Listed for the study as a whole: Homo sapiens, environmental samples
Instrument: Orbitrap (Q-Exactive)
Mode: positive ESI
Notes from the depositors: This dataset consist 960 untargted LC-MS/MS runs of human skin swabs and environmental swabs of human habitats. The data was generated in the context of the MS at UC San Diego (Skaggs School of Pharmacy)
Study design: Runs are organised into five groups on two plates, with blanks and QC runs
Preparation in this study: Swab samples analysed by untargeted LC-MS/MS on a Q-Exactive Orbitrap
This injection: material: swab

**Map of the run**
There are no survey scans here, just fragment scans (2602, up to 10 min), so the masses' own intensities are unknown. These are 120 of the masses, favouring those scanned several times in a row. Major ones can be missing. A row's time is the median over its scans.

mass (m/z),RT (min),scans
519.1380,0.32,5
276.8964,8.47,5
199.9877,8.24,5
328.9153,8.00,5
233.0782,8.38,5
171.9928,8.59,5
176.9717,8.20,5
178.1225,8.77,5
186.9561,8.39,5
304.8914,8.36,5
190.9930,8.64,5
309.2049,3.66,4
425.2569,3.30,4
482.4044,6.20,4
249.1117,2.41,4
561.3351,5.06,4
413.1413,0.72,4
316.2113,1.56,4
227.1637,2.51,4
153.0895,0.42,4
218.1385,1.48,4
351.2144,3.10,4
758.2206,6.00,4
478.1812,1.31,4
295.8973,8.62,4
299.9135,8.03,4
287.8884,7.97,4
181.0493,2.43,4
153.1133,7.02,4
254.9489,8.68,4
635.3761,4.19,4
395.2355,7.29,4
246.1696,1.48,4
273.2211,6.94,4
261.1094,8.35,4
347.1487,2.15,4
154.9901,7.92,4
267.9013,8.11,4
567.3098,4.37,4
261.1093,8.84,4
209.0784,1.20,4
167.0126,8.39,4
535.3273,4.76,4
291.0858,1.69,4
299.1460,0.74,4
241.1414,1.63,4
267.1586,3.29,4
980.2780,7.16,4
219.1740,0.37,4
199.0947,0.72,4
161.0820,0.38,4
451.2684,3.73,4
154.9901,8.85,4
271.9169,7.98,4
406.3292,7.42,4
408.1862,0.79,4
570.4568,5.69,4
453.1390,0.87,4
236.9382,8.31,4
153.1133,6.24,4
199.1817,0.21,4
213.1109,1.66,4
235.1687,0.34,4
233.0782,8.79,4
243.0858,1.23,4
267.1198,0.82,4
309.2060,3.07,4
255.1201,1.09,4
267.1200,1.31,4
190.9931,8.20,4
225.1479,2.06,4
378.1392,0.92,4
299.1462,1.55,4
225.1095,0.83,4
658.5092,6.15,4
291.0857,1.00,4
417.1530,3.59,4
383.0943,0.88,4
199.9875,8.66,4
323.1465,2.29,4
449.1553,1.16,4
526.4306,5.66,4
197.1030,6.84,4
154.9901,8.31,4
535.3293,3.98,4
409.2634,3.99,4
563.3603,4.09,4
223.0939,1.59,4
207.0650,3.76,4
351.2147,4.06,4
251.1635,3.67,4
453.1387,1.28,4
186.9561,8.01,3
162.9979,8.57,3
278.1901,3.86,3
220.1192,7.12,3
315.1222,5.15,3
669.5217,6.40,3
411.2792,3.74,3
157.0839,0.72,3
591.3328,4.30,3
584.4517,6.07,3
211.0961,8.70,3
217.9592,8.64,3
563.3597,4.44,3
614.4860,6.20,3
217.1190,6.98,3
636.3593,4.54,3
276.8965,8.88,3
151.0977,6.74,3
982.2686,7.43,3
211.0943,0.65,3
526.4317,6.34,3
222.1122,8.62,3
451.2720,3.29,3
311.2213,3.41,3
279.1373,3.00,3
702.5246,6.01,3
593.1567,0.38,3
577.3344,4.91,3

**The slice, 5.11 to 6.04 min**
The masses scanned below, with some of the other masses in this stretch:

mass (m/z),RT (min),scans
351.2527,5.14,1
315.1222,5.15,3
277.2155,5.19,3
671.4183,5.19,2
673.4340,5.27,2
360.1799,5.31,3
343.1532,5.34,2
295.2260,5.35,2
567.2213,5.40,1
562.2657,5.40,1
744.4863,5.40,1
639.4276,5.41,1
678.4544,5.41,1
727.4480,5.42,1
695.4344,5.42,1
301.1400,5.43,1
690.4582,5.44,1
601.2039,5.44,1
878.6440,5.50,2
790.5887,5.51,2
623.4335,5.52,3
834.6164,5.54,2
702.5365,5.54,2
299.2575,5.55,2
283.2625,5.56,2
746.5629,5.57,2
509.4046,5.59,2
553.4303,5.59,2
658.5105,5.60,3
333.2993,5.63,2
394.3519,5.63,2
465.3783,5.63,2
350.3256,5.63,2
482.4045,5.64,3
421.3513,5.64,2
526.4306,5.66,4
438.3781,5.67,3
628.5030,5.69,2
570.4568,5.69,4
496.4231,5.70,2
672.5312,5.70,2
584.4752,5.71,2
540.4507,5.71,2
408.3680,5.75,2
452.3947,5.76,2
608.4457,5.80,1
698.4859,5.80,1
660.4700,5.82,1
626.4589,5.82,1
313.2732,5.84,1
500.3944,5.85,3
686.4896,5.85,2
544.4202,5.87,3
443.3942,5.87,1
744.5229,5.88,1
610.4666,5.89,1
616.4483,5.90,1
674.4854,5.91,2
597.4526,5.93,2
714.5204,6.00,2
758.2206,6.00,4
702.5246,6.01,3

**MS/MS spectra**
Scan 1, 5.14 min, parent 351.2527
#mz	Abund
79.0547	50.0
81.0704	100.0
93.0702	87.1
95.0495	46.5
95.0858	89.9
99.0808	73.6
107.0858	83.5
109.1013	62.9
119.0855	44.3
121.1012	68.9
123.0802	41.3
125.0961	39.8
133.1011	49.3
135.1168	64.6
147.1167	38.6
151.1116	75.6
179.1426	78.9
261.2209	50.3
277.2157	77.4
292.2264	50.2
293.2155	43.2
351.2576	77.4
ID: Level 3: related to FA 18:3;O, with +C3H4O (+56.0262 Da). So [M+H]+ of C21H34O4. The formula is firmer than the structure.
Annotated peaks:
- 79.0547 = C6H7+
- 81.0704 = C6H9+
- 93.0702 = C7H9+
- 95.0495 = C6H7O+
- 95.0858 = C7H11+
- 99.0808 = C6H11O+
- 107.0858 = C8H11+
- 109.1013 = C8H13+
- 119.0855 = C9H11+
- 135.1168 = C10H15+
- 147.1167 = C11H15+
- 151.1116 = C10H15O+
- 179.1426 = C12H19O+
- 277.2157 = C18H29O2+

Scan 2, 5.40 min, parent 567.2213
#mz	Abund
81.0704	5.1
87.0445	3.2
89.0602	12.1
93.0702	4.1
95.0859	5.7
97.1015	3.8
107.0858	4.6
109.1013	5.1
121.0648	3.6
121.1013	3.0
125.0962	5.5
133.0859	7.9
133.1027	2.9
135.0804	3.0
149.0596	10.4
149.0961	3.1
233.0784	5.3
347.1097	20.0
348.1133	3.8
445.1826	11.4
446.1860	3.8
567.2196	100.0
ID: Likely formula C29H36O10 ([M+Na]+, ion C29H36NaO10+). Another ion of the same compound would help confirm this. (p = 0.82).
Annotated peaks:
- 81.0704 = C6H9+
- 87.0445 = C4H7O2+
- 89.0602 = C4H9O2+
- 93.0702 = C7H9+
- 95.0859 = C7H11+
- 97.1015 = C7H13+
- 107.0858 = C8H11+
- 109.1013 = C8H13+
- 121.0648 = C8H9O+
- 149.0596 = C9H9O2+
- 233.0784 = C11H14NaO4+
- 347.1097 = C16H20NaO7+
- 445.1826 = C22H30NaO8+
- 567.2196 = precursor

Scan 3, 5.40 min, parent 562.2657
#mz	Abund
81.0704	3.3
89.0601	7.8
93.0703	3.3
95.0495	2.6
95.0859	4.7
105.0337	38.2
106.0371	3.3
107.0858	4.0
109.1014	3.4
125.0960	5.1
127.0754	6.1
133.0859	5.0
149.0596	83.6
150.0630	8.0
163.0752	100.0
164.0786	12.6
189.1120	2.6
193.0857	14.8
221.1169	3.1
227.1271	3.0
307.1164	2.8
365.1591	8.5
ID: Comes out with scan 2, and the two masses fit one molecule, C29H36O10, as [M+Na]+ there and [M+NH4]+ here. So this ion is probably C29H40NO10+.
Annotated peaks:
- 89.0601 = C4H9O2+
- 95.0859 = C7H11+
- 105.0337 = C7H5O+
- 107.0858 = C8H11+
- 127.0754 = C7H11O2+
- 149.0596 = C9H9O2+
- 163.0752 = C10H11O2+
- 193.0857 = C11H13O3+
- 365.1591 = C19H25O7+

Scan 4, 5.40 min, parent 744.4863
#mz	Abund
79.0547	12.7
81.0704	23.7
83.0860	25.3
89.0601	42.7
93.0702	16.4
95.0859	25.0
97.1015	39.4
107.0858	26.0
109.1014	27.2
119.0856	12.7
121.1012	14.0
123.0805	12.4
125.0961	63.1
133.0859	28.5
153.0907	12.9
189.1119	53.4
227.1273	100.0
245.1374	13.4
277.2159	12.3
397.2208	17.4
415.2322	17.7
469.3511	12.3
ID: Tentative composition C39H70NO12+. (p = 0.60).
Annotated peaks:
- 79.0547 = C6H7+
- 81.0704 = C6H9+
- 83.0860 = C6H11+
- 89.0601 = C4H9O2+
- 93.0702 = C7H9+
- 95.0859 = C7H11+
- 97.1015 = C7H13+
- 107.0858 = C8H11+
- 109.1014 = C8H13+
- 119.0856 = C9H11+
- 189.1119 = C9H17O4+
- 227.1273 = C12H19O4+
- 245.1374 = C12H21O5+
- 277.2159 = C18H29O2+
- 397.2208 = C21H33O7+
- 415.2322 = C21H35O8+
- 469.3511 = C27H49O6+

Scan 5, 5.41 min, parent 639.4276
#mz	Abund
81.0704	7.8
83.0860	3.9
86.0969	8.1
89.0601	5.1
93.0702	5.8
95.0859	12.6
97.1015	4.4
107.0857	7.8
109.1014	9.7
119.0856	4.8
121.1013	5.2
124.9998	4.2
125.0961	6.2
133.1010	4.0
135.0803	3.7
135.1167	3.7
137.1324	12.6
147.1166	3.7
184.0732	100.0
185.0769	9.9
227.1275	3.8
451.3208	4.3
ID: Low-mass fragments fit 137.1324 C10H17+, 109.1014 C8H13+, 107.0857 C8H11+, 95.0859 C7H11+, 93.0702 C7H9+, 89.0601 C4H9O2+, 86.0969 C5H12N+, 81.0704 C6H9+.

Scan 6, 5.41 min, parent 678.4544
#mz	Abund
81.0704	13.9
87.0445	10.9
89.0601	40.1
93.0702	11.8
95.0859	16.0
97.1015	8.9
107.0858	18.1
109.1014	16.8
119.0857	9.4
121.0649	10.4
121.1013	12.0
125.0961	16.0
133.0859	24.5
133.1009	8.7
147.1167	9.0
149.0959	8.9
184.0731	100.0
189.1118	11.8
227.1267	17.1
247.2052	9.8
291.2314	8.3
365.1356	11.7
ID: Low-mass fragments fit 147.1167 C11H15+, 121.0649 C8H9O+, 119.0857 C9H11+, 109.1014 C8H13+, 107.0858 C8H11+, 97.1015 C7H13+, 95.0859 C7H11+, 93.0702 C7H9+, 89.0601 C4H9O2+, 87.0445 C4H7O2+, 81.0704 C6H9+. Often a marker: 89.0601 (polyethylene glycol unit); isomers are possible. Formula candidates: C38H64NO9+, score 0.24.

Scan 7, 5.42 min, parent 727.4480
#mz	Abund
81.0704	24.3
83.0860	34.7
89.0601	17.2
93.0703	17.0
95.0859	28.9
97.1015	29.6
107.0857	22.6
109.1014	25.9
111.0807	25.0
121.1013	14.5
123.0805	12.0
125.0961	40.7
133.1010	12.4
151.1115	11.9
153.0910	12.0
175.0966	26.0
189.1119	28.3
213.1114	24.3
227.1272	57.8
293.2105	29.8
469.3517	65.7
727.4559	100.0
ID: Low-mass fragments fit 111.0807 C7H11O+, 109.1014 C8H13+, 107.0857 C8H11+, 97.1015 C7H13+, 95.0859 C7H11+, 93.0703 C7H9+, 89.0601 C4H9O2+, 83.0860 C6H11+, 81.0704 C6H9+. Often a marker: 89.0601 (polyethylene glycol unit); isomers are possible. Formula candidates: C35H67O15+, score 0.44.

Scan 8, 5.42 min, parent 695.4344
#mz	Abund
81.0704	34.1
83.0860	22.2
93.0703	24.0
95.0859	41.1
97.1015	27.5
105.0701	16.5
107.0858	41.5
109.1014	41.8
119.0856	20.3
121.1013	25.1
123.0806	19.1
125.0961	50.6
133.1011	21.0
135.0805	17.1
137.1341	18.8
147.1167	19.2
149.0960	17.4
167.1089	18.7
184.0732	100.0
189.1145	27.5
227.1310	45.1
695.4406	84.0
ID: Low-mass fragments fit 147.1167 C11H15+, 119.0856 C9H11+, 109.1014 C8H13+, 107.0858 C8H11+, 105.0701 C8H9+, 97.1015 C7H13+, 95.0859 C7H11+, 93.0703 C7H9+, 83.0860 C6H11+, 81.0704 C6H9+.

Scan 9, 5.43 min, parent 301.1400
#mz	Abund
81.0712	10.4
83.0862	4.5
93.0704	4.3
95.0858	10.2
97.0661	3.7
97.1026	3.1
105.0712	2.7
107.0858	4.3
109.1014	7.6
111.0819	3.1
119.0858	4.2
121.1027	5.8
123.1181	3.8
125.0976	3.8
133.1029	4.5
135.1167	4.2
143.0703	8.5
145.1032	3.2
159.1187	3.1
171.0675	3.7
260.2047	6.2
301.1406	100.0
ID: Likely formula C16H22O4 ([M+Na]+, ion C16H22NaO4+).

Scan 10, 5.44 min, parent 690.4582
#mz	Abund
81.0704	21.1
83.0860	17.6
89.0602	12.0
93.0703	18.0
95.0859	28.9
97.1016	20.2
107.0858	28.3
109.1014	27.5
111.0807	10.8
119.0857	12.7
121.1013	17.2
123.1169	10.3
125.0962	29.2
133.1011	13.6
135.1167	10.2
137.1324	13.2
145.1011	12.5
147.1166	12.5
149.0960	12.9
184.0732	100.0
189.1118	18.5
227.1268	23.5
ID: Low-mass fragments fit 147.1166 C11H15+, 145.1011 C11H13+, 137.1324 C10H17+, 135.1167 C10H15+, 123.1169 C9H15+, 119.0857 C9H11+, 111.0807 C7H11O+, 109.1014 C8H13+, 107.0858 C8H11+, 97.1016 C7H13+, 95.0859 C7H11+, 93.0703 C7H9+, 89.0602 C4H9O2+, 83.0860 C6H11+, 81.0704 C6H9+. Formula candidates: C39H64NO9+, score 0.29.

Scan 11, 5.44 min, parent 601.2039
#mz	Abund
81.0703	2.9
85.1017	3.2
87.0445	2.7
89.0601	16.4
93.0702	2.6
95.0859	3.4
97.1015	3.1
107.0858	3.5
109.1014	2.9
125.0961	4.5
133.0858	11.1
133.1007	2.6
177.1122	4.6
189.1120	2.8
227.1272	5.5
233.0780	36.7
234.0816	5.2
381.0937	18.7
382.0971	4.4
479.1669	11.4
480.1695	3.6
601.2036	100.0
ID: Likely formula C32H34O10 ([M+Na]+, ion C32H34NaO10+). Another ion of the same compound would help confirm this. (p = 0.84).
Annotated peaks:
- 81.0703 = C6H9+
- 85.1017 = C6H13+
- 87.0445 = C4H7O2+
- 89.0601 = C4H9O2+
- 93.0702 = C7H9+
- 95.0859 = C7H11+
- 97.1015 = C7H13+
- 107.0858 = C8H11+
- 109.1014 = C8H13+
- 177.1122 = C8H17O4+
- 189.1120 = C9H17O4+
- 227.1272 = C12H19O4+
- 233.0780 = C11H14NaO4+
- 381.0937 = C19H18NaO7+
- 479.1669 = C25H28NaO8+
- 601.2036 = precursor

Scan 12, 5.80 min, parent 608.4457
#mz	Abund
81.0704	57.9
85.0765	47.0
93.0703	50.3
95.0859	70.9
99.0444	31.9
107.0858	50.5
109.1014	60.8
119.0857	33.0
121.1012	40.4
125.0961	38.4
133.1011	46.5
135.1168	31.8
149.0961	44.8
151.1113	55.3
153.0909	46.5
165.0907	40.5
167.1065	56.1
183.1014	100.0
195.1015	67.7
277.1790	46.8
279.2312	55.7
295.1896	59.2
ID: Low-mass fragments fit 135.1168 C10H15+, 119.0857 C9H11+, 109.1014 C8H13+, 107.0858 C8H11+, 99.0444 C5H7O2+, 95.0859 C7H11+, 93.0703 C7H9+, 85.0765 C4H9N2+, 81.0704 C6H9+. Formula candidates: C30H62N3O9+, score 0.13.

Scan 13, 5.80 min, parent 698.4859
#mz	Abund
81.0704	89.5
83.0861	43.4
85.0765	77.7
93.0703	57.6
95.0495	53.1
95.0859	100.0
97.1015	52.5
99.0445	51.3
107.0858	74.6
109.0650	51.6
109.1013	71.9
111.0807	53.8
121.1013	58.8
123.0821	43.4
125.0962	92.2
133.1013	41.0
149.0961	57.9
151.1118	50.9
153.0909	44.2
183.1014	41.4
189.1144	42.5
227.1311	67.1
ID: Low-mass fragments fit 151.1118 C10H15O+, 111.0807 C7H11O+, 109.1013 C8H13+, 109.0650 C7H9O+, 107.0858 C8H11+, 99.0445 C5H7O2+, 97.1015 C7H13+, 95.0859 C7H11+, 95.0495 C6H7O+, 93.0703 C7H9+, 85.0765 C4H9N2+, 83.0861 C6H11+, 81.0704 C6H9+.

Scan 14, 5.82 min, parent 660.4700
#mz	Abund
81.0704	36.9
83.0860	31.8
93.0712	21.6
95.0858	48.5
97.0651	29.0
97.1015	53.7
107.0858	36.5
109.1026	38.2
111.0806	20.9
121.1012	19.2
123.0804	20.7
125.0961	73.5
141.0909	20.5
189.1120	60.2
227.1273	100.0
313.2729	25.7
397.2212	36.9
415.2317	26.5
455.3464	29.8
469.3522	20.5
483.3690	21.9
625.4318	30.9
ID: Likely formula C35H62O10 ([M+NH4]+, ion C35H66NO10+). (p = 0.93).
Annotated peaks:
- 81.0704 = C6H9+
- 83.0860 = C6H11+
- 95.0858 = C7H11+
- 97.0651 = C6H9O+
- 97.1015 = C7H13+
- 107.0858 = C8H11+
- 111.0806 = C7H11O+
- 141.0909 = C8H13O2+
- 189.1120 = C9H17O4+
- 227.1273 = C12H19O4+
- 313.2729 = C19H37O3+
- 415.2317 = C21H35O8+
- 469.3522 = C27H49O6+
- 483.3690 = C28H51O6+
- 625.4318 = C35H61O9+

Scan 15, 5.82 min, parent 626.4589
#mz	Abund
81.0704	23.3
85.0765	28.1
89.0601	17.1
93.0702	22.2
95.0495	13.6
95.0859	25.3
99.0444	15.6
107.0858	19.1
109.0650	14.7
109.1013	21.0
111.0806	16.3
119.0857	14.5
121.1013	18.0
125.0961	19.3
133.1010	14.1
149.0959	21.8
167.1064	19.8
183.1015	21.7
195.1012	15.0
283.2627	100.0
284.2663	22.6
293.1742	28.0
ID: Tentative composition C35H64NO8+. (p = 0.67).
Annotated peaks:
- 81.0704 = C6H9+
- 93.0702 = C7H9+
- 95.0495 = C6H7O+
- 95.0859 = C7H11+
- 99.0444 = C5H7O2+
- 107.0858 = C8H11+
- 109.0650 = C7H9O+
- 109.1013 = C8H13+
- 111.0806 = C7H11O+
- 119.0857 = C9H11+
- 167.1064 = C10H15O2+
- 183.1015 = C10H15O3+
- 195.1012 = C11H15O3+
- 283.2627 = C18H35O2+
- 293.1742 = C17H25O4+

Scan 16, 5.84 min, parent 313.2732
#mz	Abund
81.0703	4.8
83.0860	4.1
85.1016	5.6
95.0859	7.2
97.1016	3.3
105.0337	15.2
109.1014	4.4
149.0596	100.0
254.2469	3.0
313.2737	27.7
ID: Composition C19H37O3+; not identified further.

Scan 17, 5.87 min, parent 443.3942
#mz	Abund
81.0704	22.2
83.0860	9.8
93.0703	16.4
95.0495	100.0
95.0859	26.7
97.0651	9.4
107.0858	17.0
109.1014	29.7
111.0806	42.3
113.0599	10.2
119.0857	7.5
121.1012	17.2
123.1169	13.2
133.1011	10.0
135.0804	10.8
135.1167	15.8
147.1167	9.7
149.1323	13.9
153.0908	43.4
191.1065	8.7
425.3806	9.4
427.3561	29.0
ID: Low-mass fragments fit 149.1323 C11H17+, 147.1167 C11H15+, 135.1167 C10H15+, 123.1169 C9H15+, 119.0857 C9H11+, 113.0599 C6H9O2+, 111.0806 C7H11O+, 109.1014 C8H13+, 107.0858 C8H11+, 97.0651 C6H9O+, 95.0859 C7H11+, 95.0495 C6H7O+, 93.0703 C7H9+, 83.0860 C6H11+, 81.0704 C6H9+. Formula candidates: C24H51N4O3+, score 0.24.

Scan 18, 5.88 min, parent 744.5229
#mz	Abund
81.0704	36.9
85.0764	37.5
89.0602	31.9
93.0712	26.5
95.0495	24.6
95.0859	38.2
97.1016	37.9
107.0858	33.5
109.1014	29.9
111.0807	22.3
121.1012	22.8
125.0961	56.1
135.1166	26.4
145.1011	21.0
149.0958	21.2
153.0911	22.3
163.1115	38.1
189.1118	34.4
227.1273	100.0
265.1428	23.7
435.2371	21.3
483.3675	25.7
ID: Low-mass fragments fit 145.1011 C11H13+, 135.1166 C10H15+, 111.0807 C7H11O+, 109.1014 C8H13+, 107.0858 C8H11+, 97.1016 C7H13+, 95.0859 C7H11+, 95.0495 C6H7O+, 89.0602 C4H9O2+, 85.0764 C4H9N2+, 81.0704 C6H9+. Often a marker: 89.0602 (polyethylene glycol unit); isomers are possible.

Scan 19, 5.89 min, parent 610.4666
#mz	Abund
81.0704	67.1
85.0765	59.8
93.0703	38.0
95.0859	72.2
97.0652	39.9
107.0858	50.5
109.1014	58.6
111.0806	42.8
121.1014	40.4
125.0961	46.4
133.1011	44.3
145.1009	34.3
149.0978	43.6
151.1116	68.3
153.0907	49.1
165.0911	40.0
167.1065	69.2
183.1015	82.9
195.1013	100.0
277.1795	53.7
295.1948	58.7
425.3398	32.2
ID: Tentative composition C35H64NO7+. (p = 0.54).
Annotated peaks:
- 81.0704 = C6H9+
- 93.0703 = C7H9+
- 95.0859 = C7H11+
- 97.0652 = C6H9O+
- 107.0858 = C8H11+
- 109.1014 = C8H13+
- 111.0806 = C7H11O+
- 145.1009 = C11H13+
- 151.1116 = C10H15O+
- 165.0911 = C10H13O2+
- 167.1065 = C10H15O2+
- 183.1015 = C10H15O3+
- 195.1013 = C11H15O3+
- 277.1795 = C17H25O3+

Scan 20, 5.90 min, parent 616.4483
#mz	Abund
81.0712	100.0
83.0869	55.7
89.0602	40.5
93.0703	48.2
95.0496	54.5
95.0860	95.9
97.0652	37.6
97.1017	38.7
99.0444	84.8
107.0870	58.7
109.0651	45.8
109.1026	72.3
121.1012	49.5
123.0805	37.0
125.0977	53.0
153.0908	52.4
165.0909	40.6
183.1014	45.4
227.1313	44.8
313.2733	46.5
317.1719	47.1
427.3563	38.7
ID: Low-mass fragments fit 109.0651 C7H9O+, 99.0444 C5H7O2+, 97.1017 C7H13+, 97.0652 C6H9O+, 95.0860 C7H11+, 95.0496 C6H7O+, 93.0703 C7H9+, 89.0602 C4H9O2+. Often a marker: 89.0602 (polyethylene glycol unit); isomers are possible.

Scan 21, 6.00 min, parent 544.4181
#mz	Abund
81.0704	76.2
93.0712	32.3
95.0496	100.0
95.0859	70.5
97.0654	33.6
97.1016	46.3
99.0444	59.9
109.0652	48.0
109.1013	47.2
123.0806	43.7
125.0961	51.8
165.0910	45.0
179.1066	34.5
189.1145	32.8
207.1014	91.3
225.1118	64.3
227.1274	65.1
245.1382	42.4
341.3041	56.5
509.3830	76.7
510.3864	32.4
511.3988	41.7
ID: Composition C30H58NO7+; not identified further. (p = 0.99).
Annotated peaks:
- 81.0704 = C6H9+
- 95.0496 = C6H7O+
- 95.0859 = C7H11+
- 97.0654 = C6H9O+
- 97.1016 = C7H13+
- 99.0444 = C5H7O2+
- 109.0652 = C7H9O+
- 109.1013 = C8H13+
- 165.0910 = C10H13O2+
- 179.1066 = C11H15O2+
- 189.1145 = C12H15NO+•
- 207.1014 = C12H15O3+
- 225.1118 = C12H17O4+
- 227.1274 = C12H19O4+
- 245.1382 = C12H21O5+
- 341.3041 = C21H41O3+
- 509.3830 = C30H53O6+

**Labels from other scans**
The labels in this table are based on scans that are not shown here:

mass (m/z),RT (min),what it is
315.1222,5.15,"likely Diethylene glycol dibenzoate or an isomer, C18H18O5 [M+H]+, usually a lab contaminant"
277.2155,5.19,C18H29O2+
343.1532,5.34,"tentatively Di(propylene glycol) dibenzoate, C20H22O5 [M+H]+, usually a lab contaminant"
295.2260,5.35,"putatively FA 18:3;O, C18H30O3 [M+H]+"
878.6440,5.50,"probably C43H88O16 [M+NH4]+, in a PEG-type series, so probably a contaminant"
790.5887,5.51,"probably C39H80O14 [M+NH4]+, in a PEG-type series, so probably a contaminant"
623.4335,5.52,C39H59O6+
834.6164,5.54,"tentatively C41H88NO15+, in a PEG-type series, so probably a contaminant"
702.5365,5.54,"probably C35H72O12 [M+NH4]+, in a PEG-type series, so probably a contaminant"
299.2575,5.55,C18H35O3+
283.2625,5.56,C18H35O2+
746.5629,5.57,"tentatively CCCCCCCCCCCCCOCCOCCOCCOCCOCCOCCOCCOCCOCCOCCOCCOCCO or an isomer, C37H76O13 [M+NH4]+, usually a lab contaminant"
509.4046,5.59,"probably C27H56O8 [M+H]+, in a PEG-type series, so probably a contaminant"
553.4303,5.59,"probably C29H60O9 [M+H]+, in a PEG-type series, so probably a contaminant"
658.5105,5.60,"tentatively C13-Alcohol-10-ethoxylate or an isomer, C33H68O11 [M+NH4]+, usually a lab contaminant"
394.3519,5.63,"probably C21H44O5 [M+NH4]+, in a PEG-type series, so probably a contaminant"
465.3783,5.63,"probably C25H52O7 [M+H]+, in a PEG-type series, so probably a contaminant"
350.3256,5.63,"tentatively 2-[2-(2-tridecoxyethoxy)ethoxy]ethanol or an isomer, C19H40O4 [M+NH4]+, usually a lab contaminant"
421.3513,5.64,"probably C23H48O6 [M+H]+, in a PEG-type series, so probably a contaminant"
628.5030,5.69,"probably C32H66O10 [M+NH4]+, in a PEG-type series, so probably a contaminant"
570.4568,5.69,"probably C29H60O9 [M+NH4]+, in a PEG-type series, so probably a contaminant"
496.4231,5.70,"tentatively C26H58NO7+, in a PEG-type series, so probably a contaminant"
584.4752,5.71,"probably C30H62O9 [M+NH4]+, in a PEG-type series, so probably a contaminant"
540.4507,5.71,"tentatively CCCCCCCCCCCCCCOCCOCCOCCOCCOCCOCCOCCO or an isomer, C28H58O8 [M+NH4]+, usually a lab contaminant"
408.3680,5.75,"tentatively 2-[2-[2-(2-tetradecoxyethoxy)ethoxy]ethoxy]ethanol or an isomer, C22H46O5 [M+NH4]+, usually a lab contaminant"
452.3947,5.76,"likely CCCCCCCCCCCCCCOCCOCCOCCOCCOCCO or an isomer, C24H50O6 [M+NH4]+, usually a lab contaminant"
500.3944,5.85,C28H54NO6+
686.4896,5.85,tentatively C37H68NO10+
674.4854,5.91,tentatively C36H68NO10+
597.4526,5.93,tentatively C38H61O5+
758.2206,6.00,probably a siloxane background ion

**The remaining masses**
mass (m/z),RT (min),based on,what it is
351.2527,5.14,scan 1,probably C21H34O4 [M+H]+
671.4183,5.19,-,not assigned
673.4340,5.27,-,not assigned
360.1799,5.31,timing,"probably [M+NH4]+ of the molecule that gives 343.1532 (tentatively Di(propylene glycol) dibenzoate), usually a lab contaminant"
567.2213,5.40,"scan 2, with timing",probably [M+Na]+ of the molecule that gives 562.2657 (C29H36O10)
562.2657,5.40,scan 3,probably C29H36O10 [M+NH4]+
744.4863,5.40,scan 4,tentatively C39H70NO12+
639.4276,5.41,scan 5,not assigned
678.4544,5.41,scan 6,not assigned
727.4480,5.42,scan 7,not assigned
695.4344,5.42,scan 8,not assigned
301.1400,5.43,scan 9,probably C16H22O4 [M+Na]+
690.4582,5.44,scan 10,not assigned
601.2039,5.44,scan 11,probably C32H34O10 [M+Na]+
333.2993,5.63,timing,"probably [M+H]+ of the molecule that gives 350.3256 (tentatively 2-[2-(2-tridecoxyethoxy)ethoxy]ethanol or an isomer), usually a lab contaminant"
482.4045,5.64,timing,"probably [M+NH4]+ of the molecule that gives 465.3783 (C25H52O7), in a PEG-type series, so probably a contaminant"
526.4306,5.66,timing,"probably [M+NH4]+ of the molecule that gives 509.4046 (C27H56O8), in a PEG-type series, so probably a contaminant"
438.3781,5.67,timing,"probably [M+NH4]+ of the molecule that gives 421.3513 (C23H48O6), in a PEG-type series, so probably a contaminant"
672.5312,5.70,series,"probably a PEG-type polymer or detergent, one of a series 44.026 Da apart in neutral mass"
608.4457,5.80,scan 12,not assigned
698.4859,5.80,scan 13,not assigned
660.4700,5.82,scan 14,probably C35H62O10 [M+NH4]+
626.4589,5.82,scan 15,tentatively C35H64NO8+
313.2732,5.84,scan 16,probably C19H37O3+
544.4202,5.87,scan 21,C30H58NO7+
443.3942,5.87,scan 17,not assigned
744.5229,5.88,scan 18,not assigned
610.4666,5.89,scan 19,tentatively C35H64NO7+
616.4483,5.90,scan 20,not assigned
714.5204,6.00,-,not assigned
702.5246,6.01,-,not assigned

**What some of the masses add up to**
- At 5.34 min, 2 masses probably come from one molecule, tentatively Di(propylene glycol) dibenzoate (C20H22O5), usually a lab contaminant: 343.1532 [M+H]+ and 360.1799 [M+NH4]+.
- At 5.40 min, 2 masses probably come from one molecule, C29H36O10: 562.2657 [M+NH4]+ and 567.2213 [M+Na]+.
- At 5.59 min, 2 masses probably come from one molecule, C27H56O8, in a PEG-type series, so probably a contaminant: 509.4046 [M+H]+ and 526.4306 [M+NH4]+.
- At 5.63 min, 2 masses probably come from one molecule, C25H52O7, in a PEG-type series, so probably a contaminant: 465.3783 [M+H]+ and 482.4045 [M+NH4]+.
- At 5.63 min, 2 masses probably come from one molecule, tentatively 2-[2-(2-tridecoxyethoxy)ethoxy]ethanol or an isomer (C19H40O4), usually a lab contaminant: 350.3256 [M+NH4]+ and 333.2993 [M+H]+.
- At 5.64 min, 2 masses probably come from one molecule, C23H48O6, in a PEG-type series, so probably a contaminant: 421.3513 [M+H]+ and 438.3781 [M+NH4]+.